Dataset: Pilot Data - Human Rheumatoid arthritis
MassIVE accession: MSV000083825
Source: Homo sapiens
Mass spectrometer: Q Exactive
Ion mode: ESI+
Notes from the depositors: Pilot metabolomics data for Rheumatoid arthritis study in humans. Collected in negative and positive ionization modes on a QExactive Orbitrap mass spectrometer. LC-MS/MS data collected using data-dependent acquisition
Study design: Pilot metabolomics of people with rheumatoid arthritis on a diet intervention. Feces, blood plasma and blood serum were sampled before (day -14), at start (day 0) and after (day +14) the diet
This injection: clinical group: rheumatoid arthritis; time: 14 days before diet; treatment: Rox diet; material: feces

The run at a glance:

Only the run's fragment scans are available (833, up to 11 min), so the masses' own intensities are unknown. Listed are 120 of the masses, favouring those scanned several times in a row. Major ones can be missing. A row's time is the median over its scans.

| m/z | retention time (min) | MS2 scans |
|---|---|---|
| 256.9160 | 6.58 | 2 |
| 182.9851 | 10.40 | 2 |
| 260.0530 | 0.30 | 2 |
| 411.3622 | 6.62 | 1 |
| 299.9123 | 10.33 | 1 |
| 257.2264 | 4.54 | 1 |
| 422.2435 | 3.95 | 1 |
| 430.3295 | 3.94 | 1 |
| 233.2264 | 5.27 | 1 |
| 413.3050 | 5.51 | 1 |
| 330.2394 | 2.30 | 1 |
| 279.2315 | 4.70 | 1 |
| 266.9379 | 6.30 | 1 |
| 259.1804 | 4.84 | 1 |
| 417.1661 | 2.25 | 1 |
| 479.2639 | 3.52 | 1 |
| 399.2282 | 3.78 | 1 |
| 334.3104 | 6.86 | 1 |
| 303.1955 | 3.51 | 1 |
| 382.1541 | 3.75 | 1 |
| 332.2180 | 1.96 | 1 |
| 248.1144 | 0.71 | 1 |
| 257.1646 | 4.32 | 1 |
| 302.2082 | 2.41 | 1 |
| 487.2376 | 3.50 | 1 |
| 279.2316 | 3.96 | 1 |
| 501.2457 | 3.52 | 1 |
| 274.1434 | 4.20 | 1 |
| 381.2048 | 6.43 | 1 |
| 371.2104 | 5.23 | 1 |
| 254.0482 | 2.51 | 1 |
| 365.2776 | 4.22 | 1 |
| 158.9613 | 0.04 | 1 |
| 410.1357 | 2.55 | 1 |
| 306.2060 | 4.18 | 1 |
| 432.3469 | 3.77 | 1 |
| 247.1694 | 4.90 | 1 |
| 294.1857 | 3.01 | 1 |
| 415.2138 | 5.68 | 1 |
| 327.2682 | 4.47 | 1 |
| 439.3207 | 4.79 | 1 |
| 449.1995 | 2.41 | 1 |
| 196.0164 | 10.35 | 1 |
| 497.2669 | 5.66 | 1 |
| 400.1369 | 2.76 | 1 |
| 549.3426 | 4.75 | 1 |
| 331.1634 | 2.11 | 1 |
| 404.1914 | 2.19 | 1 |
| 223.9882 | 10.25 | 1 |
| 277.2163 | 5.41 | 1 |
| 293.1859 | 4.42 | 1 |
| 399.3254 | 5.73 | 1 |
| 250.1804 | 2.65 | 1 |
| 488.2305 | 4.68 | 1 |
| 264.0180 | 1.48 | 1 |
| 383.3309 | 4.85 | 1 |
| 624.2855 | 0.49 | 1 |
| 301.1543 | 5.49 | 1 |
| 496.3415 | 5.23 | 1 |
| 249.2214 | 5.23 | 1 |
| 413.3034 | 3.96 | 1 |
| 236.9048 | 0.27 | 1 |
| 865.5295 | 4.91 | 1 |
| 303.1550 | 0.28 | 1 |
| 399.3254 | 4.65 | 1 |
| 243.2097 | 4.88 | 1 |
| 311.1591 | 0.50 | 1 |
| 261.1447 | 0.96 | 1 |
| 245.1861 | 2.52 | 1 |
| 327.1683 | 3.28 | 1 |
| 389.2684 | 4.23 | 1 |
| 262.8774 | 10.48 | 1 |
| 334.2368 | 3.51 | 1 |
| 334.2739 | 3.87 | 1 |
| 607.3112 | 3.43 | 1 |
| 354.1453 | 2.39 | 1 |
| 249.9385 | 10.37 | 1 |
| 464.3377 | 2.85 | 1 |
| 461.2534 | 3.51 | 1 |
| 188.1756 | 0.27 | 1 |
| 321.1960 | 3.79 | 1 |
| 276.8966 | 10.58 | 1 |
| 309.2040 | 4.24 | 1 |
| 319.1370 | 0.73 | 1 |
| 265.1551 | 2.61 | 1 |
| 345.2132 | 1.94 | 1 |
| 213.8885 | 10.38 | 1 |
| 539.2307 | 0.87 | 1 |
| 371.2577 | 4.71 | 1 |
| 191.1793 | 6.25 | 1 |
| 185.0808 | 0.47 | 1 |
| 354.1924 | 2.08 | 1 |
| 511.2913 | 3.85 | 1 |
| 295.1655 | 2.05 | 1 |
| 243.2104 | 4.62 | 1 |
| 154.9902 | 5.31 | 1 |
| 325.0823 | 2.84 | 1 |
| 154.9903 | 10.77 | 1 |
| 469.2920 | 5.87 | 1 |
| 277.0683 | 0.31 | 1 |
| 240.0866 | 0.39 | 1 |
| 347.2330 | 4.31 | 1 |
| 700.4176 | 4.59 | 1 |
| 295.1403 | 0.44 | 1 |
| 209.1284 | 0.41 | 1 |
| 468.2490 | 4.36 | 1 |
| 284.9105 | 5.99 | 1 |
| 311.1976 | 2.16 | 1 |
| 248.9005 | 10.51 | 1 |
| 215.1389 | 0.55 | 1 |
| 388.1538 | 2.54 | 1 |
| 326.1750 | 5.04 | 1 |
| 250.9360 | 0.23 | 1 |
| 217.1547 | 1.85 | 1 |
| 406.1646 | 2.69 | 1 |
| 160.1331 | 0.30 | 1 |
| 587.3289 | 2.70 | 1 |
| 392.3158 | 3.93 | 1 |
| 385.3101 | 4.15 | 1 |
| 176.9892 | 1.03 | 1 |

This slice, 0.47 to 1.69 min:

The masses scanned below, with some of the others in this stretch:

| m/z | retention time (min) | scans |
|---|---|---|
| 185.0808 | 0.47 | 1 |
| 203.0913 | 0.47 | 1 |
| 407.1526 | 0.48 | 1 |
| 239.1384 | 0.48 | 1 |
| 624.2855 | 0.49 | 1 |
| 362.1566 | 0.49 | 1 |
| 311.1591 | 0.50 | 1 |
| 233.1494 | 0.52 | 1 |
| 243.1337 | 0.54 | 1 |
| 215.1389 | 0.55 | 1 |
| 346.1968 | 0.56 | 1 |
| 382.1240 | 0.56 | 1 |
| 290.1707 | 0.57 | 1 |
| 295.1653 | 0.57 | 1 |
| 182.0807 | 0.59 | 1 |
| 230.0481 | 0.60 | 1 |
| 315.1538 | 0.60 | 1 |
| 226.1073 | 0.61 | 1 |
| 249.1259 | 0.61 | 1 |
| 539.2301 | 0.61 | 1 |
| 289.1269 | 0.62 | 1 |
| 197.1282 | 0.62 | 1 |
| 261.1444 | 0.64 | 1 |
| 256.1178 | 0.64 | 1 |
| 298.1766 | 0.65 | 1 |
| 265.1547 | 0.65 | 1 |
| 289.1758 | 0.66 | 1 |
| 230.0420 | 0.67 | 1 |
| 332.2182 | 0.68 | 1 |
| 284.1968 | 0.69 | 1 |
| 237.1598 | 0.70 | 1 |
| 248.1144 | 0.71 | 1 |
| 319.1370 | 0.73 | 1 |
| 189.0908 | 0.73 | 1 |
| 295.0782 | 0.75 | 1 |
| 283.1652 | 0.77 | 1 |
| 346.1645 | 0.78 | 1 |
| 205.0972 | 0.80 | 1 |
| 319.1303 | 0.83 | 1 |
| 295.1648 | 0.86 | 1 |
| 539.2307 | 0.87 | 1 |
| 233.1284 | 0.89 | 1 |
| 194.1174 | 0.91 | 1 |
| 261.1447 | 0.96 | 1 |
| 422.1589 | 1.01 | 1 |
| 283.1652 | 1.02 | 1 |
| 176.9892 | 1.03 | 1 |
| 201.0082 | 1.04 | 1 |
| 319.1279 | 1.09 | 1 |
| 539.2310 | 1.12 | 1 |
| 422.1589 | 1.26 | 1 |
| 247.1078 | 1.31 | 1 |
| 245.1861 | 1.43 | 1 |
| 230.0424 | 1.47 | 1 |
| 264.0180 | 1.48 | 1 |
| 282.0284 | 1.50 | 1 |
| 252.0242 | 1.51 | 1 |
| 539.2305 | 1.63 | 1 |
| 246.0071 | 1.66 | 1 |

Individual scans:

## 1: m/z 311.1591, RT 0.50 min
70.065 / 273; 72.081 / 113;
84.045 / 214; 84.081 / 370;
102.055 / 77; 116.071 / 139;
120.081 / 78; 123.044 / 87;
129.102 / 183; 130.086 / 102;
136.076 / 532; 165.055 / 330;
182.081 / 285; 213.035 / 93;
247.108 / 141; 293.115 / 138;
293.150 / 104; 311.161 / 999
Tentative composition C15H23N2O5+. A better scan would help confirm this.
Peaks:
m/z 70.065 C4H8N+
m/z 72.081 C4H10N+
m/z 84.045 C4H6NO+
m/z 84.081 C5H10N+
m/z 102.055 C4H8NO2+
m/z 116.071 C5H10NO2+ (C10H13NO3 lost)
m/z 120.081 C8H10N+ (C7H13NO5 lost)
m/z 123.044 C7H7O2+ (C8H16N2O3 lost)
m/z 129.102 C6H13N2O+ (C9H10O4 lost)
m/z 130.086 C6H12NO2+ (C9H11NO3 lost)
m/z 136.076 C8H10NO+ (C7H13NO4 lost)
m/z 165.055 C9H9O3+ (C6H14N2O2 lost)
m/z 182.081 C9H12NO3+ (C6H11NO2 lost)
m/z 247.108 C13H15N2O3+
m/z 293.150 C15H21N2O4+ (H2O lost)
m/z 311.161 precursor

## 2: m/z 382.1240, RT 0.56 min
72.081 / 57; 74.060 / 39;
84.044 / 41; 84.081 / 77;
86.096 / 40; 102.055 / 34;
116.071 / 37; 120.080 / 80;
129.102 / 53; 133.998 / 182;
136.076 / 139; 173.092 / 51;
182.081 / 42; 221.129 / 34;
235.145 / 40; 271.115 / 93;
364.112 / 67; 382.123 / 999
Small ions: 173.092 C7H13N2O3+, 136.076 C8H10NO+, 129.102 C6H13N2O+, 120.080 C8H10N+, 116.071 C5H10NO2+, 102.055 C4H8NO2+, 86.096 C5H12N+, 84.081 C5H10N+, 84.044 C4H6NO+, 74.060 C3H8NO+, 72.081 C4H10N+. Commonly read as 136.076 (tyrosine immonium), 120.080 (phenylalanine immonium), 86.096 (leucine or isoleucine immonium), though other structures fit. No formula scored well. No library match.

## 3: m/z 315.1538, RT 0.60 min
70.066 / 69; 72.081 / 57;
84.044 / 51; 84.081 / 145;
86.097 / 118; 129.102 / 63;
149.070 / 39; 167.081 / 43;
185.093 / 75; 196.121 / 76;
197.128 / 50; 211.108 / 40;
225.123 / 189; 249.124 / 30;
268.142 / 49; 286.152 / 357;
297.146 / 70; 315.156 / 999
Small ions: 167.081 C8H11N2O2+, 129.102 C6H13N2O+, 86.097 C5H12N+, 84.081 C5H10N+, 84.044 C4H6NO+, 72.081 C4H10N+, 70.066 C4H8N+. Commonly read as 86.097 (leucine or isoleucine immonium), 84.081 (lysine or pipecolate immonium), 70.066 (proline immonium), though other structures fit. No formula scored well. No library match.

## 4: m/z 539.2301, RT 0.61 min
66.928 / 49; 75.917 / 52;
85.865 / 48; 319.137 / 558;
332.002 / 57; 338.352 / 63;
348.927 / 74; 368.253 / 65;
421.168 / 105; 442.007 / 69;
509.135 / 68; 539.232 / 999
Ranked ion formulas (unconfirmed): C27H39O9S+, score 0.11. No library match.

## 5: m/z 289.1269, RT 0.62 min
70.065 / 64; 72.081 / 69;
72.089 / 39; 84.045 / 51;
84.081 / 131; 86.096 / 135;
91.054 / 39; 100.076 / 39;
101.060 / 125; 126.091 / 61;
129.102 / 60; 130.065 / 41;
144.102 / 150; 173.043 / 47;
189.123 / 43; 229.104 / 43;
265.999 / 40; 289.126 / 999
Small ions: 144.102 C7H14NO2+, 130.065 C9H8N+, 129.102 C6H13N2O+, 126.091 C7H12NO+, 101.060 C5H9O2+, 100.076 C5H10NO+, 91.054 C7H7+, 86.096 C5H12N+, 84.081 C5H10N+, 84.045 C4H6NO+, 72.081 C4H10N+, 70.065 C4H8N+. Commonly read as 130.065 (indole methylene), 91.054 (benzyl or tropylium), 86.096 (leucine or isoleucine immonium), though other structures fit. No formula scored well. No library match.

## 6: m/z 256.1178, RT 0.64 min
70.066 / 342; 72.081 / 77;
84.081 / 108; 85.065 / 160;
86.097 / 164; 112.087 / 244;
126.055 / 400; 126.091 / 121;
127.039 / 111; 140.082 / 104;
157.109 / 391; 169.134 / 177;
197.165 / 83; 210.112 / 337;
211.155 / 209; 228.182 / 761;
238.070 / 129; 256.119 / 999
Tentative composition C12H18NO5+.

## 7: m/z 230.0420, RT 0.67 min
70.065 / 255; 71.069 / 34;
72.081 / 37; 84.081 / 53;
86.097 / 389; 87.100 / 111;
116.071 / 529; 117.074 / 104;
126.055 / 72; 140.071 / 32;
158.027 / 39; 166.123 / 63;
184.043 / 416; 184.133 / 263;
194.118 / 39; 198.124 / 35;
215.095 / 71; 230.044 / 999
The ion is C10H9NNaO4+. This ion alone may not settle the call.

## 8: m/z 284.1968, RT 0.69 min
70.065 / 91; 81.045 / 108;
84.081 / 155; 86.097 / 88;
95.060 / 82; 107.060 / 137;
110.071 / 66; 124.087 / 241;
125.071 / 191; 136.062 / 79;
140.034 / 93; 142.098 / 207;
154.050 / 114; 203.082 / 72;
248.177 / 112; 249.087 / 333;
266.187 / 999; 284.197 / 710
Likely formula C14H25N3O3 ([M+H]+, ion C14H26N3O3+).
Peaks:
m/z 70.065 C4H8N+
m/z 81.045 C4H5N2+
m/z 84.081 C5H10N+
m/z 86.097 C5H12N+ (C9H14N2O3 lost)
m/z 95.060 C5H7N2+ (C9H19NO3 lost)
m/z 107.060 C6H7N2+ (C8H19NO3 lost)
m/z 110.071 C5H8N3+ (C9H18O3 lost)
m/z 124.087 C6H10N3+ (C8H16O3 lost)
m/z 125.071 C6H9N2O+ (C8H17NO2 lost)
m/z 140.034 C6H6NO3+ (C8H20N2 lost)
m/z 142.098 C6H12N3O+ (C8H14O2 lost)
m/z 154.050 C7H8NO3+ (C7H18N2 lost)
m/z 266.187 C14H24N3O2+ (H2O lost)
m/z 284.197 precursor
Possible structures for C14H25N3O3 [M+H]+ (probability):
O=C(CCCCCCCO)NC(CO)Cc1cnc[nH]1 (in silico) (6%)
CCC(O)CCCCC(=O)NC(CO)Cc1cnc[nH]1 (in silico) (5%)
none of these (89%)

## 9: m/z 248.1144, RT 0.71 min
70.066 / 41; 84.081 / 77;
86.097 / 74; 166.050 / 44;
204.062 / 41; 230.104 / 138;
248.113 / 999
Tentative composition C10H19N2O3S+. The selected precursor is its M+1 isotope peak.

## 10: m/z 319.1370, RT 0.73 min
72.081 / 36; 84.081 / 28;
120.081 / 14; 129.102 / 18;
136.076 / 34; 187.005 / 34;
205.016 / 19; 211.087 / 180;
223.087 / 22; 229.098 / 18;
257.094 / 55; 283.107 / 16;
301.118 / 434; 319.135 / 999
Small ions: 136.076 C8H10NO+, 84.081 C5H10N+, 72.081 C4H10N+. No formula scored well. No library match.

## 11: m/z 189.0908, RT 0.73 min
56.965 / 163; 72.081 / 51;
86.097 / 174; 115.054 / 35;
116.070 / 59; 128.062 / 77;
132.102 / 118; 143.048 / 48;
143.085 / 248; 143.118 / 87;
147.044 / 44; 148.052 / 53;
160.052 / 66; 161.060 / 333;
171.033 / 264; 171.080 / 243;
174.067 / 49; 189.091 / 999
Precursor loses H2O to 171.080, C2H4 to 161.060, CH2O2 to 143.085, C2H6O to 143.048. Small ions: 143.085 C11H11+, 115.054 C9H7+, 86.097 C5H12N+, 72.081 C4H10N+. Commonly read as 86.097 (leucine or isoleucine immonium), though other structures fit. No formula scored well. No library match.

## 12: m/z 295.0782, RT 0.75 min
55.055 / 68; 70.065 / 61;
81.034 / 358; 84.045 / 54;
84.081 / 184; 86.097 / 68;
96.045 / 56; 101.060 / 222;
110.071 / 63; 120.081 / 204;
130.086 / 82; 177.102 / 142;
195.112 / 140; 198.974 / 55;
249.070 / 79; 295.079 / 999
Tentative composition C10H19N2O4S2+. This spectrum alone may not be enough to confirm it.
Peaks:
m/z 55.055 C4H7+
m/z 70.065 C4H8N+
m/z 81.034 C5H5O+
m/z 84.045 C4H6NO+
m/z 84.081 C5H10N+
m/z 86.097 C5H12N+
m/z 96.045 C5H6NO+ (C5H13NO3S2 lost)
m/z 101.060 C5H9O2+ (C5H10N2O2S2 lost)
m/z 120.081 C8H10N+
m/z 130.086 C6H12NO2+ (C4H7NO2S2 lost)
m/z 177.102 C10H13N2O+
m/z 195.112 C10H15N2O2+
m/z 295.079 precursor
Possible structures for C10H18N2O4S2 [M+H]+ (probability):
CCC(C)C1=NC(C(=O)NCCS(=O)(=O)O)CS1 (26%)
none of these (74%)

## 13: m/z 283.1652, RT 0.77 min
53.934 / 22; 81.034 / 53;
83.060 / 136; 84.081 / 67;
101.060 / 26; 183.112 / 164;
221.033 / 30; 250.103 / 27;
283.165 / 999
Tentative composition C14H23N2O4+. This ion alone may not settle the call.
Peaks:
m/z 81.034 C5H5O+
m/z 83.060 C4H7N2+
m/z 84.081 C5H10N+ (C9H13NO4 lost)
m/z 101.060 C5H9O2+ (C9H14N2O2 lost)
m/z 183.112 C9H15N2O2+ (C5H8O2 lost)
m/z 283.165 precursor

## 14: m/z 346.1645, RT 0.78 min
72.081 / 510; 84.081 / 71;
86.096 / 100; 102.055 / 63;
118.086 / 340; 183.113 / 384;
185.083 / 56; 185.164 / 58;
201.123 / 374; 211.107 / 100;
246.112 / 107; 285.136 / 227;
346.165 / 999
Small ions: 118.086 C5H12NO2+, 102.055 C4H8NO2+, 86.096 C5H12N+, 84.081 C5H10N+, 72.081 C4H10N+. Commonly read as 86.096 (leucine or isoleucine immonium), though other structures fit. No formula scored well. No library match.

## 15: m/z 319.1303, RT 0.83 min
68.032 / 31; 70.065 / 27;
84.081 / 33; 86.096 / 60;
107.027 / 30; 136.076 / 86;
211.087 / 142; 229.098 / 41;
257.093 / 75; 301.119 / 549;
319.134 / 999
Small ions: 136.076 C8H10NO+, 86.096 C5H12N+, 84.081 C5H10N+. Commonly read as 136.076 (tyrosine immonium), though other structures fit. No formula scored well. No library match.

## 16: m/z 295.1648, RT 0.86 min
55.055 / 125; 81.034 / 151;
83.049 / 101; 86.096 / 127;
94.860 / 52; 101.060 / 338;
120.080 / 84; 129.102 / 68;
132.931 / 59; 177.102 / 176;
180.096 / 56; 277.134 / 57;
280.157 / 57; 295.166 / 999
The ion is C15H23N2O4+. A better scan would help confirm this.
Peaks:
m/z 55.055 C4H7+
m/z 81.034 C5H5O+
m/z 83.049 C5H7O+
m/z 86.096 C5H12N+
m/z 101.060 C5H9O2+ (C10H14N2O2 lost)
m/z 120.080 C8H10N+ (C7H13NO4 lost)
m/z 129.102 C6H13N2O+ (C9H10O3 lost)
m/z 177.102 C10H13N2O+ (C5H10O3 lost)
m/z 295.166 precursor

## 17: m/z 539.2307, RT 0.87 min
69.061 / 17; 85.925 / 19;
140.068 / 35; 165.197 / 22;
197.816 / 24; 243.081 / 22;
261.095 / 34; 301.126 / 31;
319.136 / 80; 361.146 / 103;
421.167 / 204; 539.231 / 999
Tentative composition C21H40NaO14+.
Peaks:
m/z 243.081 C18H11O+
m/z 261.095 C9H18NaO7+
m/z 301.126 C12H22NaO7+
m/z 319.136 C12H24NaO8+
m/z 361.146 C14H26NaO9+ (C7H14O5 lost)
m/z 421.167 C16H30NaO11+ (C5H10O3 lost)
m/z 539.231 precursor

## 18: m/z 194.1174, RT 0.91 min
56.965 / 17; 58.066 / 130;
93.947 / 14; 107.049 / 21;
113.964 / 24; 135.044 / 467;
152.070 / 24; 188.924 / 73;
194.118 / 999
[M]+ of C11H16NO2; best candidate, uncertain: (4-carboxyphenyl)methyl-trimethylazanium, C[N+](C)(C)Cc1ccc(C(=O)O)cc1.
Peaks:
m/z 58.066 C3H8N+ (C8H8O2 lost)
m/z 107.049 C7H7O+ (C4H9NO lost)
m/z 135.044 C8H7O2+ (C3H9N lost)
m/z 152.070 C8H10NO2+ (C3H6 lost)
m/z 194.118 precursor
Possible structures for C11H16NO2 [M]+ (probability):
(4-carboxyphenyl)methyl-trimethylazanium, C[N+](C)(C)Cc1ccc(C(=O)O)cc1 (56%)
(3-carboxyphenyl)methyl-trimethylazanium, C[N+](C)(C)Cc1cccc(C(=O)O)c1 (6%)
none of these (38%)

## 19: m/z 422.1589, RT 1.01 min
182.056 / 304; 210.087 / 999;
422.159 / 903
Likely formula C19H24ClN5O4 ([M+H]+, ion C19H25ClN5O4+). Class: Diazinanes.
Peaks:
m/z 182.056 C7H8N3O3+
m/z 210.087 C9H12N3O3+
m/z 422.159 precursor
Possible structures for C19H24ClN5O4 [M+H]+ (probability):
O=c1n(CCCN2CCN(c3ccc(O)c(Cl)c3)CC2)nc2n1C=CC(O)C2O (50%)
none of these (50%)

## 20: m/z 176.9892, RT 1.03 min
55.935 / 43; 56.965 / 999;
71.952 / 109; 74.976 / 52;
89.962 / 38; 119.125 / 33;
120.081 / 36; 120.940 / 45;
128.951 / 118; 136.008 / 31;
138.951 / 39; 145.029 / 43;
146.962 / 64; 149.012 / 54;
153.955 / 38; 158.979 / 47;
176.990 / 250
Likely inorganic or metal-containing ion.

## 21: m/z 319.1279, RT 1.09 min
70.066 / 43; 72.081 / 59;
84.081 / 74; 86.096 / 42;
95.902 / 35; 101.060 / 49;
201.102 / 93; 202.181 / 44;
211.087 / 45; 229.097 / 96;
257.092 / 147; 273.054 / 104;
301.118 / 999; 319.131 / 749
Precursor loses H2O to 301.118. Ranked ion formulas (unconfirmed): C16H19N2O5+, score 0.80. The first would be C16H18N2O5 as [M+H]+. Assuming C16H19N2O5+: assigned product ions: 301.118 C16H17N2O4+, 257.092 C14H13N2O3+, 229.097 C13H13N2O2+, 211.087 C13H11N2O+, 201.102 C12H13N2O+, 101.060 C5H9O2+, 86.096 C5H12N+, 84.081 C5H10N+, 72.081 C4H10N+, 70.066 C4H8N+. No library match.

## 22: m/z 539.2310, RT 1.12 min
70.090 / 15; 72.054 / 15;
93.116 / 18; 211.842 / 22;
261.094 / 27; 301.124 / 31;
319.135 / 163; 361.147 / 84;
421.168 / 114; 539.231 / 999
Tentative composition C21H40NaO14+.
Peaks:
m/z 261.094 C9H18NaO7+
m/z 319.135 C12H24NaO8+
m/z 361.147 C14H26NaO9+ (C7H14O5 lost)
m/z 421.168 C16H30NaO11+ (C5H10O3 lost)
m/z 539.231 precursor

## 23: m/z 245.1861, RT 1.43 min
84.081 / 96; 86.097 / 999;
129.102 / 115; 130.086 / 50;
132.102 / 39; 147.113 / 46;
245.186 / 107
Tentatively Leucylleucine, CC(C)CC(N)C(=O)NC(CC(C)C)C(=O)O or a related isomer (C12H24N2O3, [M+H]+). Class: Carboxylic acids and derivatives.
Peaks:
m/z 84.081 C5H10N+ (C7H15NO3 lost)
m/z 86.097 C5H12N+ (C7H13NO3 lost)
m/z 129.102 C6H13N2O+ (C6H12O2 lost)
m/z 130.086 C6H12NO2+ (C6H13NO lost)
m/z 147.113 C6H15N2O2+ (C6H10O lost)
m/z 245.186 precursor
Possible structures for C12H24N2O3 [M+H]+ (probability):
Leucylleucine, CC(C)CC(N)C(=O)NC(CC(C)C)C(=O)O (12%)
Isoleucylisoleucine, CCC(C)C(N)C(=O)NC(C(=O)O)C(C)CC (6%)
H-Leu-Ile-OH, CCC(C)C(NC(=O)C(N)CC(C)C)C(=O)O (6%)
H-Ile-Leu-OH, CCC(C)C(N)C(=O)NC(CC(C)C)C(=O)O (3%)
none of these (73%)

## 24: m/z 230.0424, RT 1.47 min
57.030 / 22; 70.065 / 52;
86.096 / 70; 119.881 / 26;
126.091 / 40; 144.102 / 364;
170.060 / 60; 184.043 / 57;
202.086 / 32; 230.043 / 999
Small ions: 70.065 C4H8N+. No formula scored well. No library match.

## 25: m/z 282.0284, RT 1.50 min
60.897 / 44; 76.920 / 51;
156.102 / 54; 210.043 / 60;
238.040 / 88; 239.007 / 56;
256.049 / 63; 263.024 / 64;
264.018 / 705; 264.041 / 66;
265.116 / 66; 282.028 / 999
Likely metal adduct ion.

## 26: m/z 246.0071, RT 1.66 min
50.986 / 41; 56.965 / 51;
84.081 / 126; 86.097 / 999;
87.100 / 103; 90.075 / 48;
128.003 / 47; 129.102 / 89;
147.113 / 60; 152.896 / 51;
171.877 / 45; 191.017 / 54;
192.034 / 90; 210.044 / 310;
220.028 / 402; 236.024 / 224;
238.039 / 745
No formula scored well. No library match.

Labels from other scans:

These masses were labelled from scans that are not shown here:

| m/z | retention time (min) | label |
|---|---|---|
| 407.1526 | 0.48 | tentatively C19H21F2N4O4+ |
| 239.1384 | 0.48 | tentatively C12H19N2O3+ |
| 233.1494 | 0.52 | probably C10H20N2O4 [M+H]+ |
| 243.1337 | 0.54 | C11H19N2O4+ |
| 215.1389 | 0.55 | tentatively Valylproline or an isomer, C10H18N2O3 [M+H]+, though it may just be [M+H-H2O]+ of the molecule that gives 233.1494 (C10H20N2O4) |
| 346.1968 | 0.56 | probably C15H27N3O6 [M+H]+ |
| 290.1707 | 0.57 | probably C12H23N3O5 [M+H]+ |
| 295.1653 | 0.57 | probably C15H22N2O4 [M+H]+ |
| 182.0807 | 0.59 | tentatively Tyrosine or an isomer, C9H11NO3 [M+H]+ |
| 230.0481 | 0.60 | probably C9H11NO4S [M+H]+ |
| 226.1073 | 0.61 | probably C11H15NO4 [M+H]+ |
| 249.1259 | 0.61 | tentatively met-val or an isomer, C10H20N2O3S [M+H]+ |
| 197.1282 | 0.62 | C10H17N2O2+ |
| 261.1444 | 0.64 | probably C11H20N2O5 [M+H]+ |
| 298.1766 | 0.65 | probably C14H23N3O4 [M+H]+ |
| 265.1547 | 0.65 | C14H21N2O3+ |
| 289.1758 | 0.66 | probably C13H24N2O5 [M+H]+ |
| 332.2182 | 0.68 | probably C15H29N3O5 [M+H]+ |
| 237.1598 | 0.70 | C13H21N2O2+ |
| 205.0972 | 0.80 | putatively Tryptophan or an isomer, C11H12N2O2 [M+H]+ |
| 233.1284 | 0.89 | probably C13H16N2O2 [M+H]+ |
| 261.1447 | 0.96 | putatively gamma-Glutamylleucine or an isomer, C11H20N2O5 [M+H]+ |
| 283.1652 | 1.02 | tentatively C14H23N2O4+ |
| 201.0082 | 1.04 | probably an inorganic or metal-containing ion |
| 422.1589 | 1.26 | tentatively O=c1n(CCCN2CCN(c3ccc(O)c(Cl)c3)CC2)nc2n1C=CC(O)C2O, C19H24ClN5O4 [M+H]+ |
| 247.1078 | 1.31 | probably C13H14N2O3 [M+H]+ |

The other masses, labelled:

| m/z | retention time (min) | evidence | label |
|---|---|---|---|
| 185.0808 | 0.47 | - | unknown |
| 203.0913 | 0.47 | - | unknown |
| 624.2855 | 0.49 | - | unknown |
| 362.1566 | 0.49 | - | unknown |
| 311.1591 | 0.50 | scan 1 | tentatively C15H23N2O5+ |
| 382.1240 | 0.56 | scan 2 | unknown |
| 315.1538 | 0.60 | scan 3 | unknown |
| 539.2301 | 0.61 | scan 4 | unknown |
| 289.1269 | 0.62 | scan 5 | unknown |
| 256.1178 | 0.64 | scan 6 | tentatively C12H18NO5+ |
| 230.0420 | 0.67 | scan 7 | probably C10H9NNaO4+ |
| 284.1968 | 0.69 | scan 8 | probably C14H25N3O3 [M+H]+ |
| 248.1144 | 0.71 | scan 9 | perhaps an isotope peak of C10H19N2O3S+ |
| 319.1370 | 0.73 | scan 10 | unknown |
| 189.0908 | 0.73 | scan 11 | unknown |
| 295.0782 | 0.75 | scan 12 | tentatively C10H19N2O4S2+ |
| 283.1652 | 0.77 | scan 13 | tentatively C14H23N2O4+ |
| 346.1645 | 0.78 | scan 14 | unknown |
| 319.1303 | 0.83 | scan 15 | unknown |
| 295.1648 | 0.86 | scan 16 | probably C15H23N2O4+ |
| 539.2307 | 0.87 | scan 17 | tentatively C21H40NaO14+ |
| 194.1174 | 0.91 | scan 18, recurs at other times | tentatively (4-carboxyphenyl)methyl-trimethylazanium, C11H16NO2 [M]+, usually a lab contaminant (perhaps background, or a peak's tail) |
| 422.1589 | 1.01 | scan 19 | probably C19H24ClN5O4 [M+H]+ |
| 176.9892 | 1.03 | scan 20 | probably an inorganic or metal-containing ion |
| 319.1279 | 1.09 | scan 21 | unknown |
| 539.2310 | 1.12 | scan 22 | tentatively C21H40NaO14+ |
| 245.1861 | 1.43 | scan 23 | tentatively Leucylleucine or an isomer, C12H24N2O3 [M+H]+ |
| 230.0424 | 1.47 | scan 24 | unknown |
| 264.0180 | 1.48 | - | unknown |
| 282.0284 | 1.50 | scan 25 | probably a metal adduct ion |
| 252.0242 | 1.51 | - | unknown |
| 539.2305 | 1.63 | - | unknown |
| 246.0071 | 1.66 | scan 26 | unknown |